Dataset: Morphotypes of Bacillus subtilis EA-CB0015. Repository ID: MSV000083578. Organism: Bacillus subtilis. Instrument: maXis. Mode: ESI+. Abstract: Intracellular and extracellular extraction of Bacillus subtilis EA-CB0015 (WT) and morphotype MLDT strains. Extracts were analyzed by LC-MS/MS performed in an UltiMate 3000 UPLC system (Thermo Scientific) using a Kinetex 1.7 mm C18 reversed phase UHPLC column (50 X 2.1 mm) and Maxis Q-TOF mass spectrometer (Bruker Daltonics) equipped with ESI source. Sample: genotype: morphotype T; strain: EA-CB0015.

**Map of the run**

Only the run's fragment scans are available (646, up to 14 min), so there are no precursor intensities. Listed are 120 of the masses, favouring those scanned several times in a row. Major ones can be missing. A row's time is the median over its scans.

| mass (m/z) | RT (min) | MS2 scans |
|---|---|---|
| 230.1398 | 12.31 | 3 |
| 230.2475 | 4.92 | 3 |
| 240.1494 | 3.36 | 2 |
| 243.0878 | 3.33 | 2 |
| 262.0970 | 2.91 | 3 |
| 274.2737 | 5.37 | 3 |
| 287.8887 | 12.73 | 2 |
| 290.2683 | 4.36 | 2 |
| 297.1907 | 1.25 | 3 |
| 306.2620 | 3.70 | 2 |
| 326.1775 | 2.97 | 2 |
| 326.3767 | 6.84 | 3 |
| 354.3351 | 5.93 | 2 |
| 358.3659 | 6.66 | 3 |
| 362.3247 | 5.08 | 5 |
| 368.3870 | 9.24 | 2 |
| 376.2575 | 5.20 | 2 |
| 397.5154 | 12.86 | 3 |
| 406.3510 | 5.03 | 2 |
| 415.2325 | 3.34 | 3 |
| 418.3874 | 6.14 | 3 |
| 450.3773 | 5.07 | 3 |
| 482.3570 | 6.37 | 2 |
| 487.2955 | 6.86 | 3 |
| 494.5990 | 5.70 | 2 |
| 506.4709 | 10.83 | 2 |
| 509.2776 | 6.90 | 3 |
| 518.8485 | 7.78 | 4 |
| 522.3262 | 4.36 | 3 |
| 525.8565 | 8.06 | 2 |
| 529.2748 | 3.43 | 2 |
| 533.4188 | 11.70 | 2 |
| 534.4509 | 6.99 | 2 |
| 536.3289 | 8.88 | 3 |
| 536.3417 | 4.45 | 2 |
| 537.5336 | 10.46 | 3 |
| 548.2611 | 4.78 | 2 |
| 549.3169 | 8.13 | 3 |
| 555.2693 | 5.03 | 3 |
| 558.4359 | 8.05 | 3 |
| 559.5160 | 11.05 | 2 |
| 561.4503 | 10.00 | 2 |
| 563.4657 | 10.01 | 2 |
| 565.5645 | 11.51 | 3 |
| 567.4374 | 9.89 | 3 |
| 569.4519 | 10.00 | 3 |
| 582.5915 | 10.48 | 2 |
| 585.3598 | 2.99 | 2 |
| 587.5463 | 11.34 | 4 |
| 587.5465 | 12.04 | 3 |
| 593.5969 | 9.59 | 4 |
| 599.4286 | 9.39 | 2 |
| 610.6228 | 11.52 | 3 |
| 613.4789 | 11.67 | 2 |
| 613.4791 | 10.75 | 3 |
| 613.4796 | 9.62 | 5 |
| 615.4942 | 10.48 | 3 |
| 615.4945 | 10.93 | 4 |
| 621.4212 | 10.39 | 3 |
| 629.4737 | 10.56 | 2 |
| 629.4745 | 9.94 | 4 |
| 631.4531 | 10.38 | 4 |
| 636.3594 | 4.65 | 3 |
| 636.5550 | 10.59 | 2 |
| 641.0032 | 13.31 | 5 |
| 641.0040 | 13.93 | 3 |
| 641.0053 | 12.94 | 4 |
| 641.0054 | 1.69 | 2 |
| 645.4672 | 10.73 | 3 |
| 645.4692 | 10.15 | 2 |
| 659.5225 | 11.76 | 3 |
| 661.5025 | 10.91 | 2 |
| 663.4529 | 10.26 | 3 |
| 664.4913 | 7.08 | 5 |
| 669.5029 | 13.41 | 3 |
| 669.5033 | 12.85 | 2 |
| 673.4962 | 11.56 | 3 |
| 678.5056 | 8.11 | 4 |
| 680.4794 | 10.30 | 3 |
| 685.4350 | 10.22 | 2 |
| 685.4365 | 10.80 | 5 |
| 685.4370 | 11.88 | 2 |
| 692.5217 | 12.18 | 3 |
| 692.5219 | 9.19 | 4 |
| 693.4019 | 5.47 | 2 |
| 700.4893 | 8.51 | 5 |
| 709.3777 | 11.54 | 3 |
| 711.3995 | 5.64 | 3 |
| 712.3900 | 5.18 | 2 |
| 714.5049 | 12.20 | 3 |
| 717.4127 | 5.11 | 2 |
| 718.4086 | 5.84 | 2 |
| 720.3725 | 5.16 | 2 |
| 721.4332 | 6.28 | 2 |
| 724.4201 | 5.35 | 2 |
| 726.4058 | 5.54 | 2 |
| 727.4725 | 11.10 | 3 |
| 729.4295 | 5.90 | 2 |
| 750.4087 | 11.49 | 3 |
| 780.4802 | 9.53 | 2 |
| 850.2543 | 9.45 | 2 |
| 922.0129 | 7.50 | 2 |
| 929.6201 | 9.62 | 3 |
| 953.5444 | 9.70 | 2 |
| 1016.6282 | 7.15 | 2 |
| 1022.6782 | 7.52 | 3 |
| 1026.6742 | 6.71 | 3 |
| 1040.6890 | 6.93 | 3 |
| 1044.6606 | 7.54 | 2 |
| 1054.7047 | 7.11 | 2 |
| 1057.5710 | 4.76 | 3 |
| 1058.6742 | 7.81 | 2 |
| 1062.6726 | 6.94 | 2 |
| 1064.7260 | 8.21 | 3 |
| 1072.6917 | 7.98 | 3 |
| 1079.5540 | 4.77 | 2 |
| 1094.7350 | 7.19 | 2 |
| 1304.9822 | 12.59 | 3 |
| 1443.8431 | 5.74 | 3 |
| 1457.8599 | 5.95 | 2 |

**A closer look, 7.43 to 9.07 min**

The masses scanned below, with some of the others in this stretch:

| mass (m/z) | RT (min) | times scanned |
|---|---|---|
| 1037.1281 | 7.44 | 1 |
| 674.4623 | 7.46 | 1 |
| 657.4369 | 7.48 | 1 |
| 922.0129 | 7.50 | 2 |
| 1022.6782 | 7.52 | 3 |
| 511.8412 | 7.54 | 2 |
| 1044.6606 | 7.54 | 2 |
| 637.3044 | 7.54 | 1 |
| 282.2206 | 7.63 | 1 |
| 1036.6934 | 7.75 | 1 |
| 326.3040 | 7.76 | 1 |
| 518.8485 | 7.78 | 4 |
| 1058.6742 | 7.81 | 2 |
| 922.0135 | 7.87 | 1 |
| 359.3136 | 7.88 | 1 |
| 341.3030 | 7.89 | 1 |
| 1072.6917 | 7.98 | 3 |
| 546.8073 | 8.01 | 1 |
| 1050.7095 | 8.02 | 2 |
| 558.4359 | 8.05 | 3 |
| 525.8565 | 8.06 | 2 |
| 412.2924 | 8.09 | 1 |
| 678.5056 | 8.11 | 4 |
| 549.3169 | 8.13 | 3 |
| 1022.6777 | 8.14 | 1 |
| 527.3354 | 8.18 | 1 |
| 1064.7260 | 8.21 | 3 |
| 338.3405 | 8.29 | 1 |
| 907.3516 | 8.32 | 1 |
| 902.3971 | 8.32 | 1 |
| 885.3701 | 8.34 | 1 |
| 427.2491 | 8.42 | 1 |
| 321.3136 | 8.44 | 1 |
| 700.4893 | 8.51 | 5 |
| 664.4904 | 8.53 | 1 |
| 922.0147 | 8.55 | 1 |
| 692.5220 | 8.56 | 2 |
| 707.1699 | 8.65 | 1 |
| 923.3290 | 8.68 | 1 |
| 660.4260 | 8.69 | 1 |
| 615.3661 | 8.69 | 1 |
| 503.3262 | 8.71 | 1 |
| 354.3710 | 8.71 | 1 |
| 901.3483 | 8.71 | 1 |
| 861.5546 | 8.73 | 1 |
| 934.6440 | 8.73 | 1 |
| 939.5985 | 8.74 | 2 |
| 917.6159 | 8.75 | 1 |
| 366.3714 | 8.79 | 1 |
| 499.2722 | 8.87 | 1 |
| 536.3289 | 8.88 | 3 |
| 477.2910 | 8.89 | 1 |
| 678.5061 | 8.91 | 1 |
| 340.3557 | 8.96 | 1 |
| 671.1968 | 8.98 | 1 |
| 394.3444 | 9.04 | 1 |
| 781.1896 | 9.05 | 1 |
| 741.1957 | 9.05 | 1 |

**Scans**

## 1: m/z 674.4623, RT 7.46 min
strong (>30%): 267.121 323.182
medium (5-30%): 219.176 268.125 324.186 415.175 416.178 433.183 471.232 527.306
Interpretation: [M+NH4]+ of C39H60O8, probably CC(C)(C)c1cc(CCC(=O)OCC(CO)(CO)COC(=O)CCc2cc(C(C)(C)C)c(O)c(C(C)(C)C)c2)cc(C(C)(C)C)c1O. Class: Benzene and substituted derivatives.
Chance of each structure for C39H60O8 [M+NH4]+: CC(C)(C)c1cc(CCC(=O)OCC(CO)(CO)COC(=O)CCc2cc(C(C)(C)C)c(O)c(C(C)(C)C)c2)cc(C(C)(C)C)c1O: 0.73; something else: 0.27

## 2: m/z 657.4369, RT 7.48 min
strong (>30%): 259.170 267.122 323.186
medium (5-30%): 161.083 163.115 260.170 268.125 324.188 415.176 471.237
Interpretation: Comes out with scan 1, and the two masses fit one molecule, C39H60O8, as [M+NH4]+ there and [M+H]+ here. The ion is then C39H61O8+.
Chance of each structure for C39H60O8 [M+H]+: CC(C)(C)c1cc(CCC(=O)OCC(CO)(CO)COC(=O)CCc2cc(C(C)(C)C)c(O)c(C(C)(C)C)c2)cc(C(C)(C)C)c1O: 0.45; CC(C)(C)c1cc(CCC(=O)OCC(C)(COC(=O)CCc2cc(C(C)(C)C)c(O)c(C(C)(C)C)c2)C(O)O)cc(C(C)(C)C)c1O: 0.06; CC(C)(C)c1cc(CCC(=O)OCOCCCOCOC(=O)CCc2cc(C(C)(C)C)c(O)c(C(C)(C)C)c2)cc(C(C)(C)C)c1O: 0.04; something else: 0.45

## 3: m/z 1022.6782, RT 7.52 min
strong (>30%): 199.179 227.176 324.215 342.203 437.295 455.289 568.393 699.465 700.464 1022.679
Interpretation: Tentatively [Leu4]Surfactin, CC(C)CCCCCCCC1CC(=O)NC(CCC(=O)O)C(=O)NC(CC(C)C)C(=O)NC(CC(C)C)C(=O)NC(CC(C)C)C(=O)NC(CC(=O)O)C(=O)NC(CC(C)C)C(=O)NC(CC(C)C)C(=O)O1 or a related isomer (C52H91N7O13, [M+H]+).

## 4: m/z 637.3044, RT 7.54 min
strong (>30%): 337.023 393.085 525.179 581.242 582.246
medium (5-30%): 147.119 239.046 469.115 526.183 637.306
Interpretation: Tentative composition C33H51O8P2+.
Chance of each structure for C33H50O8P2 [M+H]+: CC(C)(C)c1ccc(OP2(=O)OCC3(CO2)COP(=O)(Oc2ccc(C(C)(C)C)cc2C(C)(C)C)OC3)c(C(C)(C)C)c1: 0.47; something else: 0.53

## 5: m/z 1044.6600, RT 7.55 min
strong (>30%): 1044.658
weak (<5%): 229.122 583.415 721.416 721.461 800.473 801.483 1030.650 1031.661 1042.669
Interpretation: Comes out with scan 3, and the two masses fit one molecule, C52H91N7O13, as [M+H]+ there and [M+Na]+ here. The ion is then C52H91N7NaO13+.

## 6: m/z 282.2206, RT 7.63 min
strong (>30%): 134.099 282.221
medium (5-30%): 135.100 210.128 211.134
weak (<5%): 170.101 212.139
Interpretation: The ion is C20H28N+. This scan alone may not settle the call.

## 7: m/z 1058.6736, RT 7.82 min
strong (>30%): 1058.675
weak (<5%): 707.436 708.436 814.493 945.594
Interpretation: Tentative composition C53H93N7NaO13+.
Chance of each structure for C53H93N7O13 [M+Na]+: Surfactin C, CC(C)CCCCCCCCCC1CC(O)=NC(CCC(=O)O)C(O)=NC(CC(C)C)C(O)=NC(CC(C)C)C(O)=NC(C(C)C)C(O)=NC(CC(=O)O)C(O)=NC(CC(C)C)C(O)=NC(CC(C)C)C(=O)O1: 0.17; something else: 0.83

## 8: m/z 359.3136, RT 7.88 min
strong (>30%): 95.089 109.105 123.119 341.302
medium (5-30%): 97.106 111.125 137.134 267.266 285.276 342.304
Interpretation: The ion is C21H43O4+. This scan alone may not settle the call. Much of the strong signal is not assigned to this ion.

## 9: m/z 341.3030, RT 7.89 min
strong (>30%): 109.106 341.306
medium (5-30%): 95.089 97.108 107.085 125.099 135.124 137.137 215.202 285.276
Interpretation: The ion is C21H41O3+. This scan alone may not settle the call.

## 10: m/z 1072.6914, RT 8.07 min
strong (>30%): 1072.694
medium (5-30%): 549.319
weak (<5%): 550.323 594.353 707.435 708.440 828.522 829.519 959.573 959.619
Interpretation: Tentative composition C54H95N7NaO13+.

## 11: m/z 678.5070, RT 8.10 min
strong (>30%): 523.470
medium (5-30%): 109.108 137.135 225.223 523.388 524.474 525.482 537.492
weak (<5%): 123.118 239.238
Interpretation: The ion is C36H73NO8P+. Class: Glycerophospholipids.

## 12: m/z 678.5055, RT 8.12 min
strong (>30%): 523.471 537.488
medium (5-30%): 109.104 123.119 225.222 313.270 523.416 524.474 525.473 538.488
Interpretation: [M+H]+ of PE 31:0, C36H72NO8P (rule-based lipid annotation).

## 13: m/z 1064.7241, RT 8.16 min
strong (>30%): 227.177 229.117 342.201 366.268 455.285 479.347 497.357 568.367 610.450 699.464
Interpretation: Tentative composition C55H98N7O13+. Class: Peptidomimetics.
Chance of each structure for C55H97N7O13 [M+H]+: CCC(C)C1NC(=O)C(CC(C)C)NC(=O)C(CC(=O)O)NC(=O)C(CC(C)C)NC(=O)C(CC(C)C)NC(=O)C(CC(C)C)NC(=O)C(CCC(=O)O)NC(=O)CC(CCCCCCCCCCC(C)C)OC1=O: 0.20; something else: 0.80

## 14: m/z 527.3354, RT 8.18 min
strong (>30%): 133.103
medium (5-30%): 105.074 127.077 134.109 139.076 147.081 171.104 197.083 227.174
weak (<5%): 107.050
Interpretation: Ion C32H47O6+, likely [M+H]+ of C32H46O6; structure open. This scan alone may not settle the call.

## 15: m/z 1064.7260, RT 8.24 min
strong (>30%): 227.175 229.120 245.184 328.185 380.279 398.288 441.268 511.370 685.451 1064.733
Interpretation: Ion C55H98N7O13+, likely [M+H]+ of C55H97N7O13; structure open. Class: Peptidomimetics.

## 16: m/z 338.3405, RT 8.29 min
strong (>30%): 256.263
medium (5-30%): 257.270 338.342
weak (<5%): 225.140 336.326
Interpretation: Tentatively N-cyclohexylhexadecanamide, CCCCCCCCCCCCCCCC(=O)NC1CCCCC1 or a related isomer (C22H43NO, [M+H]+).

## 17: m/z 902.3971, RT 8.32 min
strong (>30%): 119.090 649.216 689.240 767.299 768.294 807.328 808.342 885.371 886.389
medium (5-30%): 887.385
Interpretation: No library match. No confident formula. Mass differences fit NH3 to 885.371.

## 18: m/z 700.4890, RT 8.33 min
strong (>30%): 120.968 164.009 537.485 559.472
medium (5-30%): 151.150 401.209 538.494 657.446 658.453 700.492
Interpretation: Ion C36H72NNaO8P+, likely [M+Na]+ of C36H72NO8P; structure open. Class: Glycerophospholipids.

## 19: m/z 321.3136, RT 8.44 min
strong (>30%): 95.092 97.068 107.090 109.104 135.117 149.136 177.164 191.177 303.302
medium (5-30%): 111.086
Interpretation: Tentative composition C22H41O+. Much of the strong signal is not assigned to this ion.

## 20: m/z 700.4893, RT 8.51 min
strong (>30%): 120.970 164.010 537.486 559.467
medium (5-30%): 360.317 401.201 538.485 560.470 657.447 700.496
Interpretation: Ion C36H72NNaO8P+, likely [M+Na]+ of C36H72NO8P; structure open.

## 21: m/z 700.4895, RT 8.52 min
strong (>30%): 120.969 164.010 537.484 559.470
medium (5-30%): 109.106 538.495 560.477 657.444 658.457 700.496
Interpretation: Ion C36H72NNaO8P+, likely [M+Na]+ of C36H72NO8P; structure open. Class: Glycerophospholipids.

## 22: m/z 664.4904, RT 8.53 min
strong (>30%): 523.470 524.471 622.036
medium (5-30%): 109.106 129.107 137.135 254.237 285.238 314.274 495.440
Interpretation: PE 30:0, C35H70NO8P, [M+H]+; phosphatidylethanolamine by its class-specific fragments.

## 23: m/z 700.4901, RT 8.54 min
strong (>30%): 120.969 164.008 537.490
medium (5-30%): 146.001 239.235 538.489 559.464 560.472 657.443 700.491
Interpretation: Ion C36H72NNaO8P+, likely [M+Na]+ of C36H72NO8P; structure open. Class: Glycerophospholipids.

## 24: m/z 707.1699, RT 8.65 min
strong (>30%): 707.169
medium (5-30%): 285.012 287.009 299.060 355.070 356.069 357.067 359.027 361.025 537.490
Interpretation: Reads as siloxane background ion. This scan alone may not settle the call.

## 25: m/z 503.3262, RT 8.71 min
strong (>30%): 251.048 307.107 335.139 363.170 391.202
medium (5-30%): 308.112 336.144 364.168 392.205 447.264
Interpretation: [M+H]+ of C30H47O4P; best candidate, uncertain: bis(2,4-ditert-butylphenyl) ethyl phosphate, CCOP(=O)(Oc1ccc(C(C)(C)C)cc1C(C)(C)C)Oc1ccc(C(C)(C)C)cc1C(C)(C)C. Class: Organic phosphoric acids and derivatives.
Chance of each structure for C30H47O4P [M+H]+: bis(2,4-ditert-butylphenyl) ethyl phosphate, CCOP(=O)(Oc1ccc(C(C)(C)C)cc1C(C)(C)C)Oc1ccc(C(C)(C)C)cc1C(C)(C)C: 0.60; something else: 0.40

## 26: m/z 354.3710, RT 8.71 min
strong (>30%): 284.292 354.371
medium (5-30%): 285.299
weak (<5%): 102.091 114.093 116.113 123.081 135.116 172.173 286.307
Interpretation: The ion is C23H48NO+. This scan alone may not settle the call.

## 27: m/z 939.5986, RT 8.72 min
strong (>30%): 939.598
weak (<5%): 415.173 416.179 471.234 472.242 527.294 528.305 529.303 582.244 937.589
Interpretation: Tentative composition C56H84NaO10+.
Chance of each structure for C56H84O10 [M+Na]+: CC(C)(C)c1cc(CCC(=O)OCC(CO)(COC(=O)CCc2cc(C(C)(C)C)c(O)c(C(C)(C)C)c2)COC(=O)CCc2cc(C(C)(C)C)c(O)c(C(C)(C)C)c2)cc(C(C)(C)C)c1O: 0.38; something else: 0.62

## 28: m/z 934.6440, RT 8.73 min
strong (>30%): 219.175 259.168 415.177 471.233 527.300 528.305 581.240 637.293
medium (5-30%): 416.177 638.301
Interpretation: Tentative composition C56H88NO10+. This scan alone may not settle the call.

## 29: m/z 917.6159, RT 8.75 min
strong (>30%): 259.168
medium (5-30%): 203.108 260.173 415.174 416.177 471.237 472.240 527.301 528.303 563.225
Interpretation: [M+H]+ of C56H84O10, probably CC(C)(C)c1cc(CCC(=O)OCC(CO)(COC(=O)CCc2cc(C(C)(C)C)c(O)c(C(C)(C)C)c2)COC(=O)CCc2cc(C(C)(C)C)c(O)c(C(C)(C)C)c2)cc(C(C)(C)C)c1O.
Chance of each structure for C56H84O10 [M+H]+: CC(C)(C)c1cc(CCC(=O)OCC(CO)(COC(=O)CCc2cc(C(C)(C)C)c(O)c(C(C)(C)C)c2)COC(=O)CCc2cc(C(C)(C)C)c(O)c(C(C)(C)C)c2)cc(C(C)(C)C)c1O: 0.72; something else: 0.28

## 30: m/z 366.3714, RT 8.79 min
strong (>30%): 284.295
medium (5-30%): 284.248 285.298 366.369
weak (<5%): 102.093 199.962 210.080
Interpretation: Ion C24H48NO+, likely [M+H]+ of C24H47NO; structure open. This scan alone may not settle the call.
Chance of each structure for C24H47NO [M+H]+: N-cyclohexyloctadecanamide, CCCCCCCCCCCCCCCCCC(=O)NC1CCCCC1: 0.23; something else: 0.77

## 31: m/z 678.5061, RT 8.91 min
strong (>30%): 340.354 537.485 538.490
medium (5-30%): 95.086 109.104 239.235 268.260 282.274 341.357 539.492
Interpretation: phosphatidylethanolamine; PE 31:0; C36H72NO8P; [M+H]+. Sum composition; the individual chains are not resolved.

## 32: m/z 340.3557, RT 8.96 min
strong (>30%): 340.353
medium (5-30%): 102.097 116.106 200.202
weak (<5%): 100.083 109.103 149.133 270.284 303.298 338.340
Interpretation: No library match. No confident formula.

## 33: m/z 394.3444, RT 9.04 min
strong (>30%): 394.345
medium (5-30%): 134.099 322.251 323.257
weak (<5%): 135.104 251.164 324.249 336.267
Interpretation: [M+H]+ of C28H43N; best candidate, uncertain: DODPA, CC(C)(C)CC(C)(C)c1ccc(Nc2ccc(C(C)(C)CC(C)(C)C)cc2)cc1. This scan alone may not settle the call.
Chance of each structure for C28H43N [M+H]+: DODPA, CC(C)(C)CC(C)(C)c1ccc(Nc2ccc(C(C)(C)CC(C)(C)C)cc2)cc1: 0.64; something else: 0.36

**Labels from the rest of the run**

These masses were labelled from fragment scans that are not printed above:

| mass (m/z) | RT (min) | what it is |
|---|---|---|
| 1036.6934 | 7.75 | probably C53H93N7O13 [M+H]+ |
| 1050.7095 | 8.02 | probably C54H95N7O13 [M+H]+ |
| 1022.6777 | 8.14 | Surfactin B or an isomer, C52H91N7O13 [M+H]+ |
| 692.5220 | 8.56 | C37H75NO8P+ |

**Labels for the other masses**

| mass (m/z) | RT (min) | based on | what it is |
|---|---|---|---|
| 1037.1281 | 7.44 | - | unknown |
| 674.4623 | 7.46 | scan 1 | likely CC(C)(C)c1cc(CCC(=O)OCC(CO)(CO)COC(=O)CCc2cc(C(C)(C)C)c(O)c(C(C)(C)C)c2)cc(C(C)(C)C)c1O, C39H60O8 [M+NH4]+, usually a lab contaminant |
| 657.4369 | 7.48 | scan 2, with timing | probably [M+H]+ of the molecule that gives 674.4623 (C39H60O8), usually a lab contaminant |
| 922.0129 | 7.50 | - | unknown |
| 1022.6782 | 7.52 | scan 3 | tentatively [Leu4]Surfactin or an isomer, C52H91N7O13 [M+H]+ |
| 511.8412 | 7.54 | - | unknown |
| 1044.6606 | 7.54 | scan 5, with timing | probably [M+Na]+ of the molecule that gives 1022.6782 (tentatively [Leu4]Surfactin or an isomer) |
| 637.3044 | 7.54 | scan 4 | tentatively C33H51O8P2+ |
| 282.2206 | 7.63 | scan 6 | probably C20H28N+ |
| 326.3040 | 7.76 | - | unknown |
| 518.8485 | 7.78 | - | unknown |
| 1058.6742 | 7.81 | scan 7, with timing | probably [M+Na]+ of the molecule that gives 1036.6934 (C53H93N7O13) |
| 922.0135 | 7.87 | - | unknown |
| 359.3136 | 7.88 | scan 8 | probably C21H43O4+ (the spectrum may be mixed) |
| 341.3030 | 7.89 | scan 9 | probably C21H41O3+ |
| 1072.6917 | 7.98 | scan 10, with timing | probably [M+Na]+ of the molecule that gives 1050.7095 (C54H95N7O13) |
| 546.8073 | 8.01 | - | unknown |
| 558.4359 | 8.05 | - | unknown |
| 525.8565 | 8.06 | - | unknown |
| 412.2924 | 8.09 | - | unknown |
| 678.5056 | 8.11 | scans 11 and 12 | PE 31:0, C36H72NO8P [M+H]+ |
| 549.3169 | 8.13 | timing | probably [M+Na]+ of the molecule that gives 527.3354 (C32H46O6) |
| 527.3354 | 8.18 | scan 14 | probably C32H46O6 [M+H]+ |
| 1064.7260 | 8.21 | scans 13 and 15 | probably C55H97N7O13 [M+H]+ |
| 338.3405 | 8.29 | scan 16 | tentatively N-cyclohexylhexadecanamide or an isomer, C22H43NO [M+H]+, usually a lab contaminant |
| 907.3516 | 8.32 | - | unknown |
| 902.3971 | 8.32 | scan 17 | unknown |
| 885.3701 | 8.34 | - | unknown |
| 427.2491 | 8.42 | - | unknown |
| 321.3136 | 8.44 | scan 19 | tentatively C22H41O+ (the spectrum may be mixed) |
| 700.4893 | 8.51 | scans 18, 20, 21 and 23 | probably C36H72NO8P [M+Na]+ |
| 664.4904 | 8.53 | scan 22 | PE 30:0, C35H70NO8P [M+H]+ |
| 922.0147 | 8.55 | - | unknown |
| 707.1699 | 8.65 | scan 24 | probably a siloxane background ion |
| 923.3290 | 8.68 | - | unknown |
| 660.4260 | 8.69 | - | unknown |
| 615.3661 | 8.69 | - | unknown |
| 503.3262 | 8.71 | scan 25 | tentatively bis(2,4-ditert-butylphenyl) ethyl phosphate, C30H47O4P [M+H]+, usually a lab contaminant |
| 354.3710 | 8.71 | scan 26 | probably C23H48NO+ |
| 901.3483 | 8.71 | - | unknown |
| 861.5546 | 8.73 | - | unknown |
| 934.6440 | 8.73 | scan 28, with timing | probably [M+NH4]+ of the molecule that gives 917.6159 (C56H84O10), usually a lab contaminant |
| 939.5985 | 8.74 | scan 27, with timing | probably [M+Na]+ of the molecule that gives 917.6159 (C56H84O10), usually a lab contaminant |
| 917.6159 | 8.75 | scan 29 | likely CC(C)(C)c1cc(CCC(=O)OCC(CO)(COC(=O)CCc2cc(C(C)(C)C)c(O)c(C(C)(C)C)c2)COC(=O)CCc2cc(C(C)(C)C)c(O)c(C(C)(C)C)c2)cc(C(C)(C)C)c1O, C56H84O10 [M+H]+, usually a lab contaminant |
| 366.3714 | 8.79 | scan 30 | probably C24H47NO [M+H]+ |
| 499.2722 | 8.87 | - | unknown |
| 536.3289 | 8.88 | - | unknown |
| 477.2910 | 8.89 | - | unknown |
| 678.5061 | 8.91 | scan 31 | PE 31:0, C36H72NO8P [M+H]+ |
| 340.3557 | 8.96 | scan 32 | unknown |
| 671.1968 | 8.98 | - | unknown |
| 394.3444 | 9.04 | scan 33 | tentatively DODPA, C28H43N [M+H]+, usually a lab contaminant |
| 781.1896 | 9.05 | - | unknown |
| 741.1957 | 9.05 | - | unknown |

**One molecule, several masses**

- At 7.46 min, 2 masses probably come from one molecule, likely CC(C)(C)c1cc(CCC(=O)OCC(CO)(CO)COC(=O)CCc2cc(C(C)(C)C)c(O)c(C(C)(C)C)c2)cc(C(C)(C)C)c1O (C39H60O8), usually a lab contaminant: 674.4623 [M+NH4]+ and 657.4369 [M+H]+.
- At 7.52 min, 2 masses probably come from one molecule, tentatively [Leu4]Surfactin or an isomer (C52H91N7O13): 1022.6782 [M+H]+ and 1044.6606 [M+Na]+.
- At 7.75 min, 2 masses probably come from one molecule, C53H93N7O13: 1036.6934 [M+H]+ and 1058.6742 [M+Na]+.
- At 8.02 min, 2 masses probably come from one molecule, C54H95N7O13: 1050.7095 [M+H]+ and 1072.6917 [M+Na]+.
- At 8.18 min, 2 masses probably come from one molecule, C32H46O6: 527.3354 [M+H]+ and 549.3169 [M+Na]+.
- At 8.75 min, 3 masses probably come from one molecule, likely CC(C)(C)c1cc(CCC(=O)OCC(CO)(COC(=O)CCc2cc(C(C)(C)C)c(O)c(C(C)(C)C)c2)COC(=O)CCc2cc(C(C)(C)C)c(O)c(C(C)(C)C)c2)cc(C(C)(C)C)c1O (C56H84O10), usually a lab contaminant: 917.6159 [M+H]+, 939.5985 [M+Na]+ and 934.6440 [M+NH4]+.